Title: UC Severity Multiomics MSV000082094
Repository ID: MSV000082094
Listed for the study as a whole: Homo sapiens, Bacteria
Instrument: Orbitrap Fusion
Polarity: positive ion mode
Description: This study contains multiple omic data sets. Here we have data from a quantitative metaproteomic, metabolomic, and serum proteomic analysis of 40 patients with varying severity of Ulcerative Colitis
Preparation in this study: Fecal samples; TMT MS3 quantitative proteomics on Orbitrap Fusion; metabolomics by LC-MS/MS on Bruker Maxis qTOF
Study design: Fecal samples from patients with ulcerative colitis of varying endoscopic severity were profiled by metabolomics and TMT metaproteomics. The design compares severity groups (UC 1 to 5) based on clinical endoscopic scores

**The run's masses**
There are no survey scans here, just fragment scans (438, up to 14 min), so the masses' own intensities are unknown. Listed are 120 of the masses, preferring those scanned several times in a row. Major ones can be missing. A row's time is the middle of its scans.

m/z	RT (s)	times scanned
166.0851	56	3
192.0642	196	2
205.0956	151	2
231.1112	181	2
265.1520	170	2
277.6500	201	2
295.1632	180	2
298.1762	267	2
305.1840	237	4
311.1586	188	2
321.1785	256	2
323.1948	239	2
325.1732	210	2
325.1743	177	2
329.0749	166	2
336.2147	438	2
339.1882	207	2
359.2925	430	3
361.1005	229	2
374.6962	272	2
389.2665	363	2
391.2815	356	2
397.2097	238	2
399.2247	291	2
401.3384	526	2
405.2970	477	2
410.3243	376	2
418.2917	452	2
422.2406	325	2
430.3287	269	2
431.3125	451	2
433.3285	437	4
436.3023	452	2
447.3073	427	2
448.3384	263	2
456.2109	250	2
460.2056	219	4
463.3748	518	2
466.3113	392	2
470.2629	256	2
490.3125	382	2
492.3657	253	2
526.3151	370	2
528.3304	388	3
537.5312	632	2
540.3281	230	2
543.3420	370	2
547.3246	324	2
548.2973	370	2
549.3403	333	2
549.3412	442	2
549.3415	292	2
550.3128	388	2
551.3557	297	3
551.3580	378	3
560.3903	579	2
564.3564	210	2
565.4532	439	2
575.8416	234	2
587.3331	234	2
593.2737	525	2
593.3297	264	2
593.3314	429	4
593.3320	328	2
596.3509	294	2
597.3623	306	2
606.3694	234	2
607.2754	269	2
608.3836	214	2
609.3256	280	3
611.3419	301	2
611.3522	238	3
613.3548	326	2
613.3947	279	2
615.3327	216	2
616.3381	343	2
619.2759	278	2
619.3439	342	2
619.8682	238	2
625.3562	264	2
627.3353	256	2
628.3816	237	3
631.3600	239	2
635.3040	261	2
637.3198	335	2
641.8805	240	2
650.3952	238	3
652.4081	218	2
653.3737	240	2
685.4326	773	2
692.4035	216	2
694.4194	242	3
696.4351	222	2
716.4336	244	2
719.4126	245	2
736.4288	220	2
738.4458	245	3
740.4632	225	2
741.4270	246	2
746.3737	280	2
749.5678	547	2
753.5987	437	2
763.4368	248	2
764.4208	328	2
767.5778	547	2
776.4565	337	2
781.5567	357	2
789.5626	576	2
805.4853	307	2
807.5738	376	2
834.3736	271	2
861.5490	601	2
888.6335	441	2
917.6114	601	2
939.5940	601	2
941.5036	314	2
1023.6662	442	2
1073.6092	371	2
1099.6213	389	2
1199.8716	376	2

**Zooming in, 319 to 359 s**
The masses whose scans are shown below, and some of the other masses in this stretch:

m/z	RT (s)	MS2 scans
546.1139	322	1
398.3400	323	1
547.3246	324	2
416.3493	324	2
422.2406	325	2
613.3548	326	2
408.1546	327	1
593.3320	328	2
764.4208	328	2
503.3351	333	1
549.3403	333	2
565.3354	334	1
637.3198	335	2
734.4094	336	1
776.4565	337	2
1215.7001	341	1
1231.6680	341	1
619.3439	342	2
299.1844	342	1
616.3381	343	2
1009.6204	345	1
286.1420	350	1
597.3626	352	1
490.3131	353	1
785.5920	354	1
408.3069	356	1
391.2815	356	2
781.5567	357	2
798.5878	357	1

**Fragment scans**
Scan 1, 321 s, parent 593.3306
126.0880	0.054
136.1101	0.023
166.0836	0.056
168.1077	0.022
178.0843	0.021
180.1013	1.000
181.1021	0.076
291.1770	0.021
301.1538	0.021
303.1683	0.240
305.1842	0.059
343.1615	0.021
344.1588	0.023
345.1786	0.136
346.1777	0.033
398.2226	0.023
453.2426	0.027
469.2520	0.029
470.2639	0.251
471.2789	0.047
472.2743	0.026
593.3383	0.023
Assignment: Peaks explained: 305.1842 C17H25N2O3+, 303.1683 C17H23N2O3+. Tentatively Urobilinogen, CCC1=C(C)C(Cc2[nH]c(Cc3[nH]c(CC4NC(=O)C(C)=C4CC)c(C)c3CCC(=O)O)c(CCC(=O)O)c2C)NC1=O (C33H44N4O6, [M+H]+). Likely class: Tetrapyrroles and derivatives.
Structure candidates for C33H44N4O6 [M+H]+, most likely first:
  Urobilinogen, CCC1=C(C)C(Cc2[nH]c(Cc3[nH]c(CC4NC(=O)C(C)=C4CC)c(C)c3CCC(=O)O)c(CCC(=O)O)c2C)NC1=O: 60%
  CCC1=C(C)C(Cc2[nH]c(Cc3[nH]c(CC4NC(=O)C(CC)=C4C)c(C)c3CCC(=O)O)c(CCC(=O)O)c2C)NC1=O: 6%
  none of these: 34%

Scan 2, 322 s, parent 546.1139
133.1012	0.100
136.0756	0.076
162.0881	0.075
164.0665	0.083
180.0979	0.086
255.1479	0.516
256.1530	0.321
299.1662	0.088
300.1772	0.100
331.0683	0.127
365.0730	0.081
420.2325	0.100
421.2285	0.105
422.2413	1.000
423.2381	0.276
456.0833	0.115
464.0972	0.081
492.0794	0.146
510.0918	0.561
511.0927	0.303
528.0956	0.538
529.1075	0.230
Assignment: Neutral losses: 2 H2O to 510.0918. Ion formula C27H20N3O10+; adduct and structure open. A better scan would help confirm this.

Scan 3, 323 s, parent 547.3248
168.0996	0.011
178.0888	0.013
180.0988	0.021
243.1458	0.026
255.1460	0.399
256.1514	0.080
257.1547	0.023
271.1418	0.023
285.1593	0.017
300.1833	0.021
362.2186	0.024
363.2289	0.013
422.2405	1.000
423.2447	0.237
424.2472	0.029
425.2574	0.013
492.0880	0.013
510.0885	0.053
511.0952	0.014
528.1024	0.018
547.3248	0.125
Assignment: Ion C32H43N4O4+, likely [M+H]+ of C32H42N4O4; structure open. Likely class: Tetrapyrroles and derivatives.

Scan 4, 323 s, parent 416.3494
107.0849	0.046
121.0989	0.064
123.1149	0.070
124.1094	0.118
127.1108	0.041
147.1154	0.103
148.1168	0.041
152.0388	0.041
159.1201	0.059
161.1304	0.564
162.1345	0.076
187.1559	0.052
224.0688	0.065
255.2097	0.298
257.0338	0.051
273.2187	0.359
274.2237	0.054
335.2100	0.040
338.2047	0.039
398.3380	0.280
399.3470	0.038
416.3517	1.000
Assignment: Neutral losses: H2O to 398.3380. Ion formula C27H46NO2+; adduct and structure open. Likely class: Steroids and steroid derivatives. A better scan would help confirm this.

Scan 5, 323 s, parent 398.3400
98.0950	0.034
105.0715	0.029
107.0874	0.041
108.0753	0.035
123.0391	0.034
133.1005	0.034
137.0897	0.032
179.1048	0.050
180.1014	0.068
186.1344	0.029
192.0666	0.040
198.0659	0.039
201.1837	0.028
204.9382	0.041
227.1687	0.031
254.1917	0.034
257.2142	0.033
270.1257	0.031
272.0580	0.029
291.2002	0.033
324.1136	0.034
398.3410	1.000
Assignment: Best ion formula, uncertain: C27H44NO+. This ion alone may not settle the call.

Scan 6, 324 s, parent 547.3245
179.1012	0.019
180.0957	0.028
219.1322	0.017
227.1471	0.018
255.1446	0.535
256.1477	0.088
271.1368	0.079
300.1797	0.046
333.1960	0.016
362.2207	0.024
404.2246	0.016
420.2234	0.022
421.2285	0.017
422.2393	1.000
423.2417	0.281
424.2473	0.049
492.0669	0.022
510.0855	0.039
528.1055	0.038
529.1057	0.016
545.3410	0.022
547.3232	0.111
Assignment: Peaks explained: 422.2393 C25H32N3O3+, 271.1368 C11H19N4O4+, 255.1446 C11H19N4O3+. Ion C32H43N4O4+, likely [M+H]+ of C32H42N4O4; structure open.

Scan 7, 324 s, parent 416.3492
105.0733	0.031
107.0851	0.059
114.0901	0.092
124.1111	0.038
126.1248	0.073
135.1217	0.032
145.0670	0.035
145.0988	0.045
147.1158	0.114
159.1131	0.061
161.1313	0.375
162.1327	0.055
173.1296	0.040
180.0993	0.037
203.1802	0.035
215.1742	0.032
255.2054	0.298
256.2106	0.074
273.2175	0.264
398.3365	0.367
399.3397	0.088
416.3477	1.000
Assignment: Ion formula C27H46NO2+; adduct and structure open. A better scan would help confirm this.

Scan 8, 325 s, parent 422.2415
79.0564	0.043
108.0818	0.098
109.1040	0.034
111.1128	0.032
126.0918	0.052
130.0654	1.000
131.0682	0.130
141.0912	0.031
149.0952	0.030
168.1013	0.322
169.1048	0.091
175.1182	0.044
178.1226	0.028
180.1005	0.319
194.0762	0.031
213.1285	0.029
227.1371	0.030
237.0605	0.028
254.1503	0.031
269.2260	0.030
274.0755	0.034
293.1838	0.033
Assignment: Fragment formulas: 168.1013 C9H14NO2+, 130.0654 C9H8N+, 126.0918 C7H12NO+. Ion C25H32N3O3+, likely [M+H]+ of C25H31N3O3; structure open.

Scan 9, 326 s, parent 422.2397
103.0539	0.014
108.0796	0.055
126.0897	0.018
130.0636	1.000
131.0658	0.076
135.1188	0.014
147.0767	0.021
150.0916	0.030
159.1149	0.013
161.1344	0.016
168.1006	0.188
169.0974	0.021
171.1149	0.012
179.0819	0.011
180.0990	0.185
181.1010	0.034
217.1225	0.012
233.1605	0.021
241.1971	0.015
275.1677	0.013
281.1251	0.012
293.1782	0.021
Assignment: Ion C25H32N3O3+, likely [M+H]+ of C25H31N3O3; structure open.

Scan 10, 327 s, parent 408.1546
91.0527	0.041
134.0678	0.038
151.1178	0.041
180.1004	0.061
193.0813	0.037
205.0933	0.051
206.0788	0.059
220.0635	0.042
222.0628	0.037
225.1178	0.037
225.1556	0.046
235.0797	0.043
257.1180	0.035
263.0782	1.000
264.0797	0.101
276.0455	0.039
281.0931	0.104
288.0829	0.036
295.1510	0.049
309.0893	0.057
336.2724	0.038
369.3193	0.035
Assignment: Ion C22H22N3O5+, likely [M+H]+ of C22H21N3O5; structure open. A better scan would help confirm this.
Structure candidates for C22H21N3O5 [M+H]+, most likely first:
  CC(C)C(NC(=O)c1cc2c([nH]c3ccccc32)c(-c2ccc(CO)o2)n1)C(=O)O (in silico): 18%
  none of these: 82%

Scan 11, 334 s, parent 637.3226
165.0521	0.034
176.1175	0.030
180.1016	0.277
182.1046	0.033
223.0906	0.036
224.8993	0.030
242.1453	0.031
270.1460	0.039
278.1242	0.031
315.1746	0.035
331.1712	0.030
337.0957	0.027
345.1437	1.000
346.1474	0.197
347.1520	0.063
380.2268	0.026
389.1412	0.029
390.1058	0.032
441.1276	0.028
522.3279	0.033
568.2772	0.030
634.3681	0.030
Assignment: Best ion formula, uncertain: C34H45N4O8+.

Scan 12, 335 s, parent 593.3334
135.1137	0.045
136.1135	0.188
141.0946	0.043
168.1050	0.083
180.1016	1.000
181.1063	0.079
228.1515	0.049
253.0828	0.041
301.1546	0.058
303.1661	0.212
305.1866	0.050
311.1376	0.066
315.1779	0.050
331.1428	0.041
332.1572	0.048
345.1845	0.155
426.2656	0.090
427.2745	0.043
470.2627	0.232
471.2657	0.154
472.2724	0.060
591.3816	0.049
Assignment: Ion C33H45N4O6+, likely [M+H]+ of C33H44N4O6; structure open.
Structure candidates for C33H44N4O6 [M+H]+, most likely first:
  Urobilinogen, CCC1=C(C)C(Cc2[nH]c(Cc3[nH]c(CC4NC(=O)C(C)=C4CC)c(C)c3CCC(=O)O)c(CCC(=O)O)c2C)NC1=O: 47%
  none of these: 53%

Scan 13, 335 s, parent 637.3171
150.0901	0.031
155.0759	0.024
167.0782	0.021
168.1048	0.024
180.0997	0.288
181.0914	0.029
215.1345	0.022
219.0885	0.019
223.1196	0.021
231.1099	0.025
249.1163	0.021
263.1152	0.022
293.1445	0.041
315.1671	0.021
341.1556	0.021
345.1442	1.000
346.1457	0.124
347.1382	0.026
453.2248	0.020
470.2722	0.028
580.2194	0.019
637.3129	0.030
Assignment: Fragments: 345.1442 C18H21N2O5+, 293.1445 C10H21N4O6+. Best ion formula, uncertain: C34H45N4O8+.

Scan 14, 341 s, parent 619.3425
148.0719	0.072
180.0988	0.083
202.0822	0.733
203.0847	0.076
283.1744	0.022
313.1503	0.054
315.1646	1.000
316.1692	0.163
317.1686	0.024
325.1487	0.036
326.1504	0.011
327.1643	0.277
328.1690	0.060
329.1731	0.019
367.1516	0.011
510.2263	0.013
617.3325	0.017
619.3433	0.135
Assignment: [M+Na]+ of C33H48N4O6, probably Stercobilinogen, CCC1C(=O)NC(Cc2[nH]c(Cc3[nH]c(CC4NC(=O)C(C)C4CC)c(C)c3CCC(=O)O)c(CCC(=O)O)c2C)C1C.
Structure candidates for C33H48N4O6 [M+Na]+, most likely first:
  Stercobilinogen, CCC1C(=O)NC(Cc2[nH]c(Cc3[nH]c(CC4NC(=O)C(C)C4CC)c(C)c3CCC(=O)O)c(CCC(=O)O)c2C)C1C: 76%
  none of these: 24%

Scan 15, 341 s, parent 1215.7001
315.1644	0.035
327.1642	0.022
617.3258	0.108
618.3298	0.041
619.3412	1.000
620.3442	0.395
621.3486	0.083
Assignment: Comes out with scan 14, and the two masses fit one molecule, C33H48N4O6, as [M+Na]+ there and [2M+Na]+ here. That would make the ion C66H96N8NaO12+.

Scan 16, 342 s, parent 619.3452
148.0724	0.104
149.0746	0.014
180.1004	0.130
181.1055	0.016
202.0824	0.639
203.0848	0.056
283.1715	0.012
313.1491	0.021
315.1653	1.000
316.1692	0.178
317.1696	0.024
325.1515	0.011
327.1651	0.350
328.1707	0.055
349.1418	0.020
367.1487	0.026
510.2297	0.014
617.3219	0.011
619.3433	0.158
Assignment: [M+Na]+ of C33H48N4O6, probably Stercobilinogen, CCC1C(=O)NC(Cc2[nH]c(Cc3[nH]c(CC4NC(=O)C(C)C4CC)c(C)c3CCC(=O)O)c(CCC(=O)O)c2C)C1C.
Structure candidates for C33H48N4O6 [M+Na]+, most likely first:
  Stercobilinogen, CCC1C(=O)NC(Cc2[nH]c(Cc3[nH]c(CC4NC(=O)C(C)C4CC)c(C)c3CCC(=O)O)c(CCC(=O)O)c2C)C1C: 76%
  none of these: 24%

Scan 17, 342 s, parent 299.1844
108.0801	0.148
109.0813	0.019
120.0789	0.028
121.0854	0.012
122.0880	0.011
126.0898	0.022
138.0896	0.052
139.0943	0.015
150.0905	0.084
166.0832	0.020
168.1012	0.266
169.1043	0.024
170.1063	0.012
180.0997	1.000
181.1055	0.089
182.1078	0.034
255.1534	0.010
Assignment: Candidate ion formulas, none certain: C17H23N4O+ 0.45.

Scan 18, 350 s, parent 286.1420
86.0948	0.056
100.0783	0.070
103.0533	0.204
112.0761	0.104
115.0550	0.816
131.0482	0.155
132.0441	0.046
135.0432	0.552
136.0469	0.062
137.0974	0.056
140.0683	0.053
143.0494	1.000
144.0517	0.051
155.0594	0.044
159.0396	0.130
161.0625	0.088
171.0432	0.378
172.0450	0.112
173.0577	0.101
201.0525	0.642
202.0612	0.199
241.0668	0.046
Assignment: Neutral losses: C5H11N (piperidine) to 201.0525. [M+H]+ of C17H19NO3. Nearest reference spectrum Piperine, C(=O)(C=CC=Cc1ccc2c(c1)OCO2)N1CCCCC1; the fit is partial, so an isomer is as likely.

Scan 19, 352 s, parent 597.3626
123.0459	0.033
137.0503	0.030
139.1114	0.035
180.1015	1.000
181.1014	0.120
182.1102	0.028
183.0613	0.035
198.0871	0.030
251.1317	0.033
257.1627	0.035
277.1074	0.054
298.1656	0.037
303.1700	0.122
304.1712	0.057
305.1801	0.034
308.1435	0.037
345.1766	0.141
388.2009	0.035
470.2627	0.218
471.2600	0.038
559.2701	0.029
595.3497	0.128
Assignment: Tentatively Stercobilinogen, CCC1C(=O)NC(Cc2[nH]c(Cc3[nH]c(CC4NC(=O)C(C)C4CC)c(C)c3CCC(=O)O)c(CCC(=O)O)c2C)C1C (C33H48N4O6, [M+H]+). Likely class: Tetrapyrroles and derivatives.
Structure candidates for C33H48N4O6 [M+H]+, most likely first:
  Stercobilinogen, CCC1C(=O)NC(Cc2[nH]c(Cc3[nH]c(CC4NC(=O)C(C)C4CC)c(C)c3CCC(=O)O)c(CCC(=O)O)c2C)C1C: 70%
  none of these: 30%

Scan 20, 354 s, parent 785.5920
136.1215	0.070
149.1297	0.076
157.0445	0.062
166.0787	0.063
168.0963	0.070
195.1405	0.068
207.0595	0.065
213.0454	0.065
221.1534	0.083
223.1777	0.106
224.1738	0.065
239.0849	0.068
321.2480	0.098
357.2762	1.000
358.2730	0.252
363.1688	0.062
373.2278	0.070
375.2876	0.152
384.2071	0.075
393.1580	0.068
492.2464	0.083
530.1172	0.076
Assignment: Fragment formulas: 375.2876 C24H39O3+, 357.2762 C24H37O2+, 239.0849 C19H11+, 221.1534 C14H21O2+. Best ion formula, uncertain: C48H81O8+.

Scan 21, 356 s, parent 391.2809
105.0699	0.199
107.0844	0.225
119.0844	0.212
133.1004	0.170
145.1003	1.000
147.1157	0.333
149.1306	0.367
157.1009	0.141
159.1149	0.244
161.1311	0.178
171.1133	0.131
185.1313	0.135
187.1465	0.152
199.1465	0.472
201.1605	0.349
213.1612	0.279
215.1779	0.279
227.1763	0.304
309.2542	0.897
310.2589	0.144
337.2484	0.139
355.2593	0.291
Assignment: Peaks explained: 309.2542 C23H33+, 199.1465 C15H19+, 145.1003 C11H13+. Level 2: 12-Ketolithocholic acid | C24H38O4 | [M+H]+ | CC(CCC(=O)O)C1CCC2C3CCC4CC(O)CCC4(C)C3CC(=O)C12C. Belongs to Steroids and steroid derivatives.

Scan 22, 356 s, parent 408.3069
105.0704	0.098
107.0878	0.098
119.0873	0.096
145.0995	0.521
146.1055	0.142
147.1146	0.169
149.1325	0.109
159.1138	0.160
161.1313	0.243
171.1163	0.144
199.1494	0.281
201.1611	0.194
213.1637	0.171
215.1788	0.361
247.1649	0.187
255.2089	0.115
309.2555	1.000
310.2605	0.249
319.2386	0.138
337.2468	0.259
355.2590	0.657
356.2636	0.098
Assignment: Appears at about the same time as scan 21, and together they fit one molecule, C24H38O4, as [M+H]+ there and [M+NH4]+ here. Tentatively 12-Ketolithocholic acid, CC(CCC(=O)O)C1CCC2C3CCC4CC(O)CCC4(C)C3CC(=O)C12C (C24H38O4, [M+NH4]+). Likely class: Steroids and steroid derivatives.
Structure candidates for C24H38O4 [M+NH4]+, most likely first:
  12-Ketolithocholic acid, CC(CCC(=O)O)C1CCC2C3CCC4CC(O)CCC4(C)C3CC(=O)C12C: 55%
  7beta-Hydroxy-12-oxo-5beta-cholan-24-oic Acid, CC(CCC(=O)O)C1CCC2C3C(O)CC4CCCCC4(C)C3CC(=O)C12C: 7%
  3a,7k-chenodeoxy-cholic-acid, CC(CCC(=O)O)C1CCC2C3C(=O)CC4CC(O)CCC4(C)C3CCC12C: 6%
  none of these: 32%

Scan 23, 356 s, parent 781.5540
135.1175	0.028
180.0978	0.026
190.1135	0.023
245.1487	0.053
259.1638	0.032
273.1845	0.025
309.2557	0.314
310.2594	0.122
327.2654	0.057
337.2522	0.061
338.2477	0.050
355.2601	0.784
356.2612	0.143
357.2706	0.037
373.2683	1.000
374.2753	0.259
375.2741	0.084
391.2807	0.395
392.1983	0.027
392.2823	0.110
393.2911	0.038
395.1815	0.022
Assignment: Appears at about the same time as scan 21, and the two masses fit one molecule, C24H38O4, as [M+H]+ there and [2M+H]+ here. So this ion is probably C48H77O8+.

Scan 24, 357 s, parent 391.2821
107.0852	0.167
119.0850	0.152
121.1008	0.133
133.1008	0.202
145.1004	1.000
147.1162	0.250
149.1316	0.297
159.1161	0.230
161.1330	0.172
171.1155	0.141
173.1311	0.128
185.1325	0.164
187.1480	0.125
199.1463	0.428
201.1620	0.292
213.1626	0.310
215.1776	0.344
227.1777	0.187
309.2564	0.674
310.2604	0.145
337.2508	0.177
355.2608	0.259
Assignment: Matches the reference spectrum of 12-Ketolithocholic acid. Formula C24H38O4, ion [M+H]+, structure CC(CCC(=O)O)C1CCC2C3CCC4CC(O)CCC4(C)C3CC(=O)C12C. (Steroids and steroid derivatives)

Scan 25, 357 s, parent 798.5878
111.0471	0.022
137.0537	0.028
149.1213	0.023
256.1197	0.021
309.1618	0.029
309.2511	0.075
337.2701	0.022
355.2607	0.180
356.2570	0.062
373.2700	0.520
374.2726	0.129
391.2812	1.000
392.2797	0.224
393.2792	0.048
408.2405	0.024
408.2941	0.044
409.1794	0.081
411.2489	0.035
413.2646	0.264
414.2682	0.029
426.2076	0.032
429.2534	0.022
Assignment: Comes out with scan 21, and together they fit one molecule, C24H38O4, as [M+H]+ there and [2M+NH4]+ here. So this ion is probably C48H80NO8+.

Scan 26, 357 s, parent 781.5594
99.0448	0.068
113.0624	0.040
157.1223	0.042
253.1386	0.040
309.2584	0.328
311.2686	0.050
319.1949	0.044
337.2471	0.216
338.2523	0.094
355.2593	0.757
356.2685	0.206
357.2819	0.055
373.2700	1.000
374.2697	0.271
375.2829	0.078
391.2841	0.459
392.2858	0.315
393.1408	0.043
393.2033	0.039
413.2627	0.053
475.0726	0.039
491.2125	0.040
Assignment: Elutes with scan 21, and the two masses fit one molecule, C24H38O4, as [M+H]+ there and [2M+H]+ here. That would make the ion C48H77O8+.

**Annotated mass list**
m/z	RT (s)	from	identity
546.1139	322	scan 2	probably C27H20N3O10+
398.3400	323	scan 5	tentatively C27H44NO+
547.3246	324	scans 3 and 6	probably C32H42N4O4 [M+H]+
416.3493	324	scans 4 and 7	probably C27H46NO2+
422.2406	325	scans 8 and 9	probably C25H31N3O3 [M+H]+
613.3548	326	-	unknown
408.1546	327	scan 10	probably C22H21N3O5 [M+H]+
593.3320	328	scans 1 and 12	tentatively Urobilinogen, C33H44N4O6 [M+H]+
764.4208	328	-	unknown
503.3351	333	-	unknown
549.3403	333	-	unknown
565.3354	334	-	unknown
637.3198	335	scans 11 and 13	tentatively C34H45N4O8+
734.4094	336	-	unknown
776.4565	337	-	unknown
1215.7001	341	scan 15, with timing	probably [2M+Na]+ of the molecule that gives 619.3439 (likely Stercobilinogen)
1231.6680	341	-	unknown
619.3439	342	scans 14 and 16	likely Stercobilinogen, C33H48N4O6 [M+Na]+
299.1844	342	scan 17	unknown
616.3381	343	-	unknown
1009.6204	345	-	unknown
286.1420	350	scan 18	tentatively Piperine or an isomer, C17H19NO3 [M+H]+
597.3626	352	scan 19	tentatively Stercobilinogen, C33H48N4O6 [M+H]+
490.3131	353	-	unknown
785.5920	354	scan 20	tentatively C48H81O8+
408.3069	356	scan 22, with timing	probably [M+NH4]+ of the molecule that gives 391.2815 (putatively 12-Ketolithocholic acid)
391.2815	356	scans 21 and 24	putatively 12-Ketolithocholic acid, C24H38O4 [M+H]+
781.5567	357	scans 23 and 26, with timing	probably [2M+H]+ of the molecule that gives 391.2815 (putatively 12-Ketolithocholic acid)
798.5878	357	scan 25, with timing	probably [2M+NH4]+ of the molecule that gives 391.2815 (putatively 12-Ketolithocholic acid)

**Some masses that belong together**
- At 342 s, 2 masses probably come from one molecule, likely Stercobilinogen (C33H48N4O6): 619.3439 [M+Na]+ and 1215.7001 [2M+Na]+.
- At 356 s, 4 masses probably come from one molecule, putatively 12-Ketolithocholic acid (C24H38O4): 391.2815 [M+H]+, 408.3069 [M+NH4]+, 781.5567 [2M+H]+ and 798.5878 [2M+NH4]+.